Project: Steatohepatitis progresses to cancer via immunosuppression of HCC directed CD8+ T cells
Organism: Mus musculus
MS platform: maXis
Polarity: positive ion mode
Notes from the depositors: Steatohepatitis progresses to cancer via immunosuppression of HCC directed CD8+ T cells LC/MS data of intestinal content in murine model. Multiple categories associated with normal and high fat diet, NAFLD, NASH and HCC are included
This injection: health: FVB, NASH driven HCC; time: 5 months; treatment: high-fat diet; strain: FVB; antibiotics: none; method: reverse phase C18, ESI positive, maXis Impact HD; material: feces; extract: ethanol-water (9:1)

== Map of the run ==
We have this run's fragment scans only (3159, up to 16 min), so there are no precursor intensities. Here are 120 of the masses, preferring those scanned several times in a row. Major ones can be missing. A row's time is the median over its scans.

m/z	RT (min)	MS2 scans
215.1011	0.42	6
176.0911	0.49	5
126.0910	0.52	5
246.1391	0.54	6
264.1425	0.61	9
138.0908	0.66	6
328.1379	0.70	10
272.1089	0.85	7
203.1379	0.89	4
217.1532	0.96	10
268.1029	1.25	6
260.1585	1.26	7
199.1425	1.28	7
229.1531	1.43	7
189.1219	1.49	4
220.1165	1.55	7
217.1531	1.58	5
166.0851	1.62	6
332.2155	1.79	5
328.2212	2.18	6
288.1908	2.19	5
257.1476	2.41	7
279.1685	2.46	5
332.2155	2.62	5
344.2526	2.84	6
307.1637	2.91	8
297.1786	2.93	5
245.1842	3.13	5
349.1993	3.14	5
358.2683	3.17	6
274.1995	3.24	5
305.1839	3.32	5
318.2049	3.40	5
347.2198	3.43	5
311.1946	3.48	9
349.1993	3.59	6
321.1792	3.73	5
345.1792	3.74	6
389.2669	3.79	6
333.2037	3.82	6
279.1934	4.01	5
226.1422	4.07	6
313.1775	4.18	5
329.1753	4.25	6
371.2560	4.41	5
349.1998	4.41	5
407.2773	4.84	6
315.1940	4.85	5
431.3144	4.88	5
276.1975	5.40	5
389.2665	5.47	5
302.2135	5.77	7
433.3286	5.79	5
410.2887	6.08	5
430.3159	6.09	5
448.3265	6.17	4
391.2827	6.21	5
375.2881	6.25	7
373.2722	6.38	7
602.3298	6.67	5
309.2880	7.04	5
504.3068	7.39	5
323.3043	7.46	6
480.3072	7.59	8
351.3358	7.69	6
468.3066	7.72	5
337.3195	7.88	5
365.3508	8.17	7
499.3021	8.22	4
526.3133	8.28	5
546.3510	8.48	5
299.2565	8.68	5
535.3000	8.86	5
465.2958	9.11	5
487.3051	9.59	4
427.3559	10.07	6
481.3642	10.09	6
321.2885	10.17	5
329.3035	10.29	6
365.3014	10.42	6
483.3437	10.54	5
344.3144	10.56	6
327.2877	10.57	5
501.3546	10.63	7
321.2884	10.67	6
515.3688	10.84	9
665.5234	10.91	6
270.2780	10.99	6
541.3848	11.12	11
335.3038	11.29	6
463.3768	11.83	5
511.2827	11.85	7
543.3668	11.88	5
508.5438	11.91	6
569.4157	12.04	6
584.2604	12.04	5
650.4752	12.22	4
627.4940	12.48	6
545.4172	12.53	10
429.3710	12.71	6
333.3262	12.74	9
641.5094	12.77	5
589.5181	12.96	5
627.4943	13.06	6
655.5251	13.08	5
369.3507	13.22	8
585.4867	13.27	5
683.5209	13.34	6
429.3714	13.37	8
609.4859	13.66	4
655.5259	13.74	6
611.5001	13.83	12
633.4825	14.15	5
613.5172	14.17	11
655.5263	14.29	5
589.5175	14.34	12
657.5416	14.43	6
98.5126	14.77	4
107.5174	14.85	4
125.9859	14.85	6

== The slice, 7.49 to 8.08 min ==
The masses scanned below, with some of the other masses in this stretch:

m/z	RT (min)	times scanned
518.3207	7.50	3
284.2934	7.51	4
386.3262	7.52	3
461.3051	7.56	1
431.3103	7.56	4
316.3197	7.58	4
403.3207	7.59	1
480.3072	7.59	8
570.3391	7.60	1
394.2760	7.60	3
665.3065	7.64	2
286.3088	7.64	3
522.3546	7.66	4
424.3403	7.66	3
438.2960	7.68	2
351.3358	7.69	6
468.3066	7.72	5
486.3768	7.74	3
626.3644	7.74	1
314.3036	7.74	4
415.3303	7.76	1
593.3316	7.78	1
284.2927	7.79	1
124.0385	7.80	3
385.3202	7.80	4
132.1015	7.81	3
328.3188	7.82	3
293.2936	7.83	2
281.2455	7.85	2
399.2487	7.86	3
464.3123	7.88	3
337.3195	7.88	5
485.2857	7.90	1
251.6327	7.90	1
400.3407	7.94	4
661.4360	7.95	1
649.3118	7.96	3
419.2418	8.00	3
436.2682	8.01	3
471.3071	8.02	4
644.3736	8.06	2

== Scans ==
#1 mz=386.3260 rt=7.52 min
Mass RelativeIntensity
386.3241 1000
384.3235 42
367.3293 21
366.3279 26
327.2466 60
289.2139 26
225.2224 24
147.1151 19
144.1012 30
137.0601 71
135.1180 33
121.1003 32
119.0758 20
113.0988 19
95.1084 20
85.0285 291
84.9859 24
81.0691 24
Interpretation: Best ion formula, uncertain: C22H44NO4+. Class: Fatty Acyls.
Peaks: 386.3241 precursor; 147.1151 C11H15+; 144.1012 C7H14NO2+; 137.0601 C8H9O2+; 121.1003 C9H13+; 85.0285 C4H5O2+; 81.0691 C6H9+

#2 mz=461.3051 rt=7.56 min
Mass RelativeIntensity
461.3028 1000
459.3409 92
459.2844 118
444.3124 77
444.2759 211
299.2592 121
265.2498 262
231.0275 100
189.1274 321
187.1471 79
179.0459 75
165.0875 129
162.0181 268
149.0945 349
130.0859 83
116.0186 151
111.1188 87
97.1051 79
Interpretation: No annotation.

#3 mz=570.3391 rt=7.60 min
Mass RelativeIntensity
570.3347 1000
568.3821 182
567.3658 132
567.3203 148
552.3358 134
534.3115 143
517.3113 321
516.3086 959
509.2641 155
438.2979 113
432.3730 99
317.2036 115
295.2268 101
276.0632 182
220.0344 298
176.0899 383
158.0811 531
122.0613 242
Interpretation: Losses from the precursor: 3 H2O to 516.3086, C5H8O4 to 438.2979.

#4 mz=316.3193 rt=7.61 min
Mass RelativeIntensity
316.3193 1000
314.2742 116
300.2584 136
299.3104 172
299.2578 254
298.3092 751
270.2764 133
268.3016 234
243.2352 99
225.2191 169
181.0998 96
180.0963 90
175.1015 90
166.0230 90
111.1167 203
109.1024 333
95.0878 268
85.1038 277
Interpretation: Ion formula C19H42NO2+; adduct and structure open.

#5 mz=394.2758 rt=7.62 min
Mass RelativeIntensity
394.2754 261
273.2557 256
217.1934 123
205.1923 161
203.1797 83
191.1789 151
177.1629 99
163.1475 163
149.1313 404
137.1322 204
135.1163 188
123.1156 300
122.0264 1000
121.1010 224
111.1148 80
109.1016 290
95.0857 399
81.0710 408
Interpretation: Tentatively S-geranylgeranyl-cysteine, CC(C)=CCCC(C)=CCCC(C)=CCCC(C)=CCSCC(N)C(=O)O (C23H39NO2S, [M+H]+). Class: Prenol lipids.
Peaks: 394.2754 precursor; 273.2557 C20H33+; 217.1934 C16H25+; 203.1797 C15H23+; 191.1789 C14H23+; 177.1629 C13H21+; 163.1475 C12H19+; 149.1313 C11H17+; 137.1322 C10H17+; 135.1163 C10H15+; 123.1156 C9H15+; 122.0264 C3H8NO2S+; 121.1010 C9H13+; 109.1016 C8H13+; 95.0857 C7H11+
Structure candidates for C23H39NO2S [M+H]+, most likely first: S-geranylgeranyl-cysteine, CC(C)=CCCC(C)=CCCC(C)=CCCC(C)=CCSCC(N)C(=O)O 0.56; CC(C)=CCCC(C)=CCC(C=C(C)CCC=C(C)C)SCC(N)C(=O)O 0.06; CC(C)=CCCC(C)=CCCC(C)=CCCC(C)=CCNC(CS)C(=O)O 0.05; CC(C)=CCCC(C)=CCCC(C)=CCCC(C)=CCOC(=O)C(N)CS 0.03; none of these 0.30

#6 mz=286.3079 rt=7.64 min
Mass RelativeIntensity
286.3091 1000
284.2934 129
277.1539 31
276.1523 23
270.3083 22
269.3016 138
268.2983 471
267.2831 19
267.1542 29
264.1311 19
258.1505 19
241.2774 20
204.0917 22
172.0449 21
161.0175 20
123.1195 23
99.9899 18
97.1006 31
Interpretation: A weak lead: SPB 18:0;O, C18H39NO, [M+H]+.
Peaks: 286.3091 precursor; 268.2983 C18H38N+ (H2O lost); 97.1006 C7H13+

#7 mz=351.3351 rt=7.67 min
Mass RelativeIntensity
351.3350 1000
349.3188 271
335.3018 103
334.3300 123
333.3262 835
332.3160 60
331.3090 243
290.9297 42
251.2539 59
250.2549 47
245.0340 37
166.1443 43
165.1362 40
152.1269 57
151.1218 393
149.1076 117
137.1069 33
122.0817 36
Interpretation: C22H43N2O+; most likely C22H42N2O as [M+H]+. No structure assigned.
Peaks: 351.3350 precursor; 335.3018 C21H39N2O+ (CH4 lost); 333.3262 C22H41N2+ (H2O lost); 151.1218 C9H15N2+; 149.1076 C9H13N2+

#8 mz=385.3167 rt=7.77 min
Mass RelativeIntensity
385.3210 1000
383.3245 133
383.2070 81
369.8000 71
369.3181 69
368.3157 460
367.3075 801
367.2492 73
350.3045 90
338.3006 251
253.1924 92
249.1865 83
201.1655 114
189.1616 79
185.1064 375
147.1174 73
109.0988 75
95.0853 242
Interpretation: Tentative formulas, best first: C25H41N2O+, score 0.74; C20H41N4O3+, score 0.16. Top candidate: [M+H]+ of C25H40N2O. Under C25H41N2O+: assigned product ions: 367.3075 C25H39N2+, 253.1924 C19H25+, 189.1616 C14H21+, 185.1064 C12H13N2+, 147.1174 C11H15+, 95.0853 C7H11+. Losses from the precursor: H2O to 367.3075.

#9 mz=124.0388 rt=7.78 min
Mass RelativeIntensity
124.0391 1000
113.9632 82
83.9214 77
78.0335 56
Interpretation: Best ion formula, uncertain: C6H6NO2+.

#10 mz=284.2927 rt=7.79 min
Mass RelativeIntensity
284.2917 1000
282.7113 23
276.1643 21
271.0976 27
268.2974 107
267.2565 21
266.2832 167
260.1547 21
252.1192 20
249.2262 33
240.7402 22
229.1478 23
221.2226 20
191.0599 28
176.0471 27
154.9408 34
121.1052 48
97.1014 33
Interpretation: C18H38NO+; most likely C18H37NO as [M+H]+. No structure assigned.

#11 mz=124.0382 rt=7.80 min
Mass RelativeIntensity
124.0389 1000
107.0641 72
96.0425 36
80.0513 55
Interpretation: Best ion formula, uncertain: C6H6NO2+. This scan alone may not settle the call.

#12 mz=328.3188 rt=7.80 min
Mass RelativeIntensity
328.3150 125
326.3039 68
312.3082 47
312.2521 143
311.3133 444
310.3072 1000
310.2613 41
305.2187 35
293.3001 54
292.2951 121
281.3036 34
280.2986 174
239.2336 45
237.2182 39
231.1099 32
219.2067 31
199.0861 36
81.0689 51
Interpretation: C20H42NO2+; most likely C20H41NO2 as [M+H]+. No structure assigned.
Peaks: 310.3072 C20H40NO+ (H2O lost); 280.2986 C19H38N+ (CH4O2 lost); 81.0689 C6H9+

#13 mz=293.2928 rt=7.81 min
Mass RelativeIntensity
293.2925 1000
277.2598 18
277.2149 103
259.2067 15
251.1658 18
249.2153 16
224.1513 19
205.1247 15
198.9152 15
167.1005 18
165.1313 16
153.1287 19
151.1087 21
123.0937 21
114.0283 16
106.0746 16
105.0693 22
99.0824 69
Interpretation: Unassigned.

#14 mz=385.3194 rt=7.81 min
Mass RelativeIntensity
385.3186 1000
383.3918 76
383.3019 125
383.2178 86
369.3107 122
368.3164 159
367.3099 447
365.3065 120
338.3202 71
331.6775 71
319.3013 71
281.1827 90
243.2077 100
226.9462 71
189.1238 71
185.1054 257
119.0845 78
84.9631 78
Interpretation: Tentative formulas, best first: C25H41N2O+, score 0.86. Top candidate: [M+H]+ of C25H40N2O. Under C25H41N2O+: peaks explained: 367.3099 C25H39N2+, 185.1054 C12H13N2+, 119.0845 C9H11+. Losses from the precursor: H2O to 367.3099.

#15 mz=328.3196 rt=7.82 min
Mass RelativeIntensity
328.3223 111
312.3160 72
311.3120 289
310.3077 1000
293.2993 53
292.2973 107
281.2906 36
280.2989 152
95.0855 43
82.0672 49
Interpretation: C20H42NO2+; most likely C20H41NO2 as [M+H]+. No structure assigned.
Peaks: 328.3223 precursor; 310.3077 C20H40NO+ (H2O lost); 292.2973 C20H38N+ (2 H2O lost); 280.2989 C19H38N+ (CH4O2 lost); 95.0855 C7H11+
Structure candidates for C20H41NO2 [M+H]+, most likely first: N,N-Dimethylsphingosine, CCCCCCCCCCCCCC=CC(O)C(CO)N(C)C 0.10; 2-(methylamino)nonadec-4-ene-1,3-diol, CCCCCCCCCCCCCCC=CC(O)C(CO)NC 0.04; none of these 0.86

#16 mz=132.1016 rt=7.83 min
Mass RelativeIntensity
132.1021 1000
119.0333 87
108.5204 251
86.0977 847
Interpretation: Ion formula C6H14NO2+; adduct and structure open. This scan alone may not settle the call.

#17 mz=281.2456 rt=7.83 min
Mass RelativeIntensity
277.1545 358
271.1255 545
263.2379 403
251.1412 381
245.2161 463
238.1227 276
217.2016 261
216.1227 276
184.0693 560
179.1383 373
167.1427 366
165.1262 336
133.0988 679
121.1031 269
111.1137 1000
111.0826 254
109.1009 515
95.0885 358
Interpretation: Best ion formula, uncertain: C18H33O2+. Some main peaks are unassigned, so the spectrum may be mixed.

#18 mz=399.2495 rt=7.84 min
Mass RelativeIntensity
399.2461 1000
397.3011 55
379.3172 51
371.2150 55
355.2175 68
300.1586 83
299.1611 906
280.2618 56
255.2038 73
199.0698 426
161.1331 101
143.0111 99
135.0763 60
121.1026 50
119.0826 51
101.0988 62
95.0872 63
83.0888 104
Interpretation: Tentatively Tri(butoxyethyl)phosphate, CCCCOCCOP(=O)(OCCOCCCC)OCCOCCCC (C18H39O7P, [M+H]+). Class: Organic phosphoric acids and derivatives.
Peaks: 399.2461 precursor; 371.2150 C16H36O7P+ (C2H4 lost); 299.1611 C12H28O6P+; 161.1331 C12H17+
Structure candidates for C18H39O7P [M+H]+, most likely first: Tri(butoxyethyl)phosphate, CCCCOCCOP(=O)(OCCOCCCC)OCCOCCCC 0.79; tris[1-(2-methylpropoxy)ethyl] phosphate, CC(C)COC(C)OP(=O)(OC(C)OCC(C)C)OC(C)OCC(C)C 0.04; none of these 0.17

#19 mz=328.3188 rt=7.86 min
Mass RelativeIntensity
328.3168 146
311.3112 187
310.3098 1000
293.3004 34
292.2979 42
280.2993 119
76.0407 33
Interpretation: C20H42NO2+; most likely C20H41NO2 as [M+H]+. No structure assigned.
Peaks: 328.3168 precursor; 310.3098 C20H40NO+ (H2O lost); 292.2979 C20H38N+ (2 H2O lost); 280.2993 C19H38N+ (CH4O2 lost)

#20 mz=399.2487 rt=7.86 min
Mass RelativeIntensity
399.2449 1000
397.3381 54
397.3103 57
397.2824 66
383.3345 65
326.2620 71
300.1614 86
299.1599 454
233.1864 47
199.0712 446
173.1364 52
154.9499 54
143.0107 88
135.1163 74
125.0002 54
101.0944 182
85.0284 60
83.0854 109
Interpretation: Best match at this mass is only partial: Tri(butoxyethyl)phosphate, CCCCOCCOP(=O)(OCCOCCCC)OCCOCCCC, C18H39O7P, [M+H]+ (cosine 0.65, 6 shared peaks). Tentative formulas, best first: C18H40O7P+, score 0.29. By mass alone: 135.1163 C10H15+, 85.0284 C4H5O2+, 83.0854 C6H11+.

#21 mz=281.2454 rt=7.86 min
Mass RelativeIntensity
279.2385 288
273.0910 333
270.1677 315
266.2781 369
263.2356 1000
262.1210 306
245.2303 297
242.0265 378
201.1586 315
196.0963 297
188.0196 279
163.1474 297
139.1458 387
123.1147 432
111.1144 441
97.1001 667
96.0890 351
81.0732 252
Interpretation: Ion formula C18H33O2+; adduct and structure open. Some main peaks are unassigned, so the spectrum may be mixed.

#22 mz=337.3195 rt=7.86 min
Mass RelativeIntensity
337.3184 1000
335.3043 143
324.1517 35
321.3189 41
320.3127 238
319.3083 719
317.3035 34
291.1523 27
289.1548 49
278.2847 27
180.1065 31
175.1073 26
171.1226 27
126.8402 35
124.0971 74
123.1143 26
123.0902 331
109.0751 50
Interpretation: C21H41N2O+; most likely C21H40N2O as [M+H]+. No structure assigned.
Peaks: 337.3184 precursor; 319.3083 C21H39N2+ (H2O lost); 123.0902 C7H11N2+; 109.0751 C6H9N2+

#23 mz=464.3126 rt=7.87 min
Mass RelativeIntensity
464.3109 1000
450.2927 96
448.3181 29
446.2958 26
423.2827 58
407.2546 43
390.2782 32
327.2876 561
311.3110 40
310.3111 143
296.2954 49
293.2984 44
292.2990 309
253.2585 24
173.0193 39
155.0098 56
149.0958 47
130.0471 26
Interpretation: A weak lead: LPE O-18:2, C23H46NO6P, [M+H]+.
Peaks: 464.3109 precursor; 450.2927 C22H45NO6P+ (CH2 lost); 423.2827 C21H44O6P+ (C2H3N lost); 407.2546 C20H40O6P+ (C3H7N lost); 390.2782 C20H41NO4P+ (C3H6O2 lost); 327.2876 C20H39O3+; 310.3111 C20H40NO+; 296.2954 C19H38NO+; 292.2990 C20H38N+; 173.0193 C3H10O6P+; 155.0098 C3H8O5P+; 149.0958 C10H13O+

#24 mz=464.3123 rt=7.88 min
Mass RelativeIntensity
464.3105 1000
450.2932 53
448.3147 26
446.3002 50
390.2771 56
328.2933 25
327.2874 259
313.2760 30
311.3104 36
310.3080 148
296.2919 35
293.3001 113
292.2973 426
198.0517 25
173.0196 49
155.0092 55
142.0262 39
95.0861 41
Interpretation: A weak lead: LPE O-18:2, C23H46NO6P, [M+H]+.
Peaks: 464.3105 precursor; 450.2932 C22H45NO6P+ (CH2 lost); 446.3002 C23H45NO5P+ (H2O lost); 390.2771 C20H41NO4P+ (C3H6O2 lost); 327.2874 C20H39O3+; 310.3080 C20H40NO+; 296.2919 C19H38NO+; 292.2973 C20H38N+; 198.0517 C5H13NO5P+; 173.0196 C3H10O6P+; 155.0092 C3H8O5P+; 142.0262 C2H9NO4P+; 95.0861 C7H11+

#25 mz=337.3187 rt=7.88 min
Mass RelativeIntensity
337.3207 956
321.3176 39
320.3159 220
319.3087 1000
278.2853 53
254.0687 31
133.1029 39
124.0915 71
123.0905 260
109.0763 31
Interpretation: Best ion formula, uncertain: C21H41N2O+. This scan alone may not settle the call.
Peaks: 337.3207 precursor; 319.3087 C21H39N2+ (H2O lost); 278.2853 C19H36N+ (C2H5NO lost); 123.0905 C7H11N2+
Structure candidates for C21H40N2O [M+H]+, most likely first: 18-(4,5-dihydro-1H-imidazol-2-yl)octadec-17-en-2-ol, CC(O)CCCCCCCCCCCCCCC=CC1=NCCN1 0.07; 18-(4,5-dihydro-1H-imidazol-2-yl)octadec-16-en-2-ol, CC(O)CCCCCCCCCCCCCC=CCC1=NCCN1 0.03; none of these 0.90

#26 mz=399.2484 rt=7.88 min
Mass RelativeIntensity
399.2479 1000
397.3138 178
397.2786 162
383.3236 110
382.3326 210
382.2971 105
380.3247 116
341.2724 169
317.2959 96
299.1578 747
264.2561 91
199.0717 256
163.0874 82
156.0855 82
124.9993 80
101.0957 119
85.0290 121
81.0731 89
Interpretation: Best ion formula, uncertain: C18H40O7P+.

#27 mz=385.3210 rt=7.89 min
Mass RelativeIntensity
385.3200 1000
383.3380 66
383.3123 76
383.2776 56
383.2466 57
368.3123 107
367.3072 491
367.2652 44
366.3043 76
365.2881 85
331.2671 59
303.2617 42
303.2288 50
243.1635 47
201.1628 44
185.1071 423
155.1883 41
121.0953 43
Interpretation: Tentative formulas, best first: C25H41N2O+, score 0.71. Top candidate: [M+H]+ of C25H40N2O. Under C25H41N2O+: fragment formulas: 367.3072 C25H39N2+, 201.1628 C15H21+, 185.1071 C12H13N2+.

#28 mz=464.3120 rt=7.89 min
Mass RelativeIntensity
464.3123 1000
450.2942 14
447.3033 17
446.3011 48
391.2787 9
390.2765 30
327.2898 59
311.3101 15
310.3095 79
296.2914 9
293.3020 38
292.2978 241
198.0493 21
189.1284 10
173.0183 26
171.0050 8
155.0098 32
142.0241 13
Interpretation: A weak lead: LPE O-18:2, C23H46NO6P, [M+H]+.
Peaks: 464.3123 precursor; 450.2942 C22H45NO6P+ (CH2 lost); 446.3011 C23H45NO5P+ (H2O lost); 390.2765 C20H41NO4P+ (C3H6O2 lost); 327.2898 C20H39O3+; 310.3095 C20H40NO+; 292.2978 C20H38N+; 155.0098 C3H8O5P+

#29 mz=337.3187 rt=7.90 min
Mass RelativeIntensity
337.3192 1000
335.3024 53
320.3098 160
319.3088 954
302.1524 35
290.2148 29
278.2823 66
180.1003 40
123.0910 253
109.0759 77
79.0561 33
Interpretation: C21H41N2O+; most likely C21H40N2O as [M+H]+. No structure assigned. This scan alone may not settle the call.
Peaks: 337.3192 precursor; 319.3088 C21H39N2+ (H2O lost); 278.2823 C19H36N+ (C2H5NO lost); 123.0910 C7H11N2+; 109.0759 C6H9N2+

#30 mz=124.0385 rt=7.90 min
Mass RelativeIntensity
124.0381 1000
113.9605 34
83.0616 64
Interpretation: Best ion formula, uncertain: C6H6NO2+.

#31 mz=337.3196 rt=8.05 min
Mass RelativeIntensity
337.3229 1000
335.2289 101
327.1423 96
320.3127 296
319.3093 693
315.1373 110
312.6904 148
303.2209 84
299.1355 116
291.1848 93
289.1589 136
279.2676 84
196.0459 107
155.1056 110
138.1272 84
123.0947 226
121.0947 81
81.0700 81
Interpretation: Best ion formula, uncertain: C21H41N2O+.

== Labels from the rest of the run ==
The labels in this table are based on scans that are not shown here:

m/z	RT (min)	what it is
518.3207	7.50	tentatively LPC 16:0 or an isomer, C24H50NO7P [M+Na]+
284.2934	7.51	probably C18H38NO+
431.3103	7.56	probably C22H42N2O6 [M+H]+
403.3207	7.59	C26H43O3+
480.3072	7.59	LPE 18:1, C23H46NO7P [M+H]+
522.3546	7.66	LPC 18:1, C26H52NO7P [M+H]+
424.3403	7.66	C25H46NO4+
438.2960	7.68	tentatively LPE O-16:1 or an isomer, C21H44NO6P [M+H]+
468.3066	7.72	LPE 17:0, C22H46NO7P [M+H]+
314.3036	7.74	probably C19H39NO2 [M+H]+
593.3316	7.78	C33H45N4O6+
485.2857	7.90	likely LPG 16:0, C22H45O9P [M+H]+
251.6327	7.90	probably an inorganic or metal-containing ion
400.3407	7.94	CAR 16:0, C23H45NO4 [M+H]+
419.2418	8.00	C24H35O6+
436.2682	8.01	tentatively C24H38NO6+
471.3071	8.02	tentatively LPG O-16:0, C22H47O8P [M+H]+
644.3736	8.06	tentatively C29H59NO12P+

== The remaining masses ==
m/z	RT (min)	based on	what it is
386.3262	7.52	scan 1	tentatively C22H44NO4+
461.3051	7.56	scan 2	not assigned
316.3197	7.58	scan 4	probably C19H42NO2+
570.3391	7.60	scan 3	not assigned
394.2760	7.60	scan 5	tentatively S-geranylgeranyl-cysteine, C23H39NO2S [M+H]+
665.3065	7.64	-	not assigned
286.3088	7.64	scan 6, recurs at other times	tentatively SPB 18:0;O, C18H39NO [M+H]+ (perhaps background, or a peak's tail)
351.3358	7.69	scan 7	probably C22H42N2O [M+H]+
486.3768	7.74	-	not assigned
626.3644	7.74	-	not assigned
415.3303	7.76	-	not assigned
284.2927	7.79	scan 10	probably C18H37NO [M+H]+
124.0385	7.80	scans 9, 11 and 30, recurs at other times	tentatively C6H6NO2+ (perhaps background, or a peak's tail)
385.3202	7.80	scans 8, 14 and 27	not assigned
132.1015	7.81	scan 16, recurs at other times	probably C6H14NO2+ (perhaps background, or a peak's tail)
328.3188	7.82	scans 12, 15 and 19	probably C20H41NO2 [M+H]+
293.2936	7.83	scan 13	not assigned
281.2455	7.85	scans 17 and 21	tentatively C18H33O2+ (the spectrum may be mixed)
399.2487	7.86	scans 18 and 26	tentatively Tri(butoxyethyl)phosphate, C18H39O7P [M+H]+, usually a lab contaminant
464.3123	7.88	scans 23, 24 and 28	tentatively LPE O-18:2, C23H46NO6P [M+H]+
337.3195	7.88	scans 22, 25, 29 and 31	probably C21H40N2O [M+H]+
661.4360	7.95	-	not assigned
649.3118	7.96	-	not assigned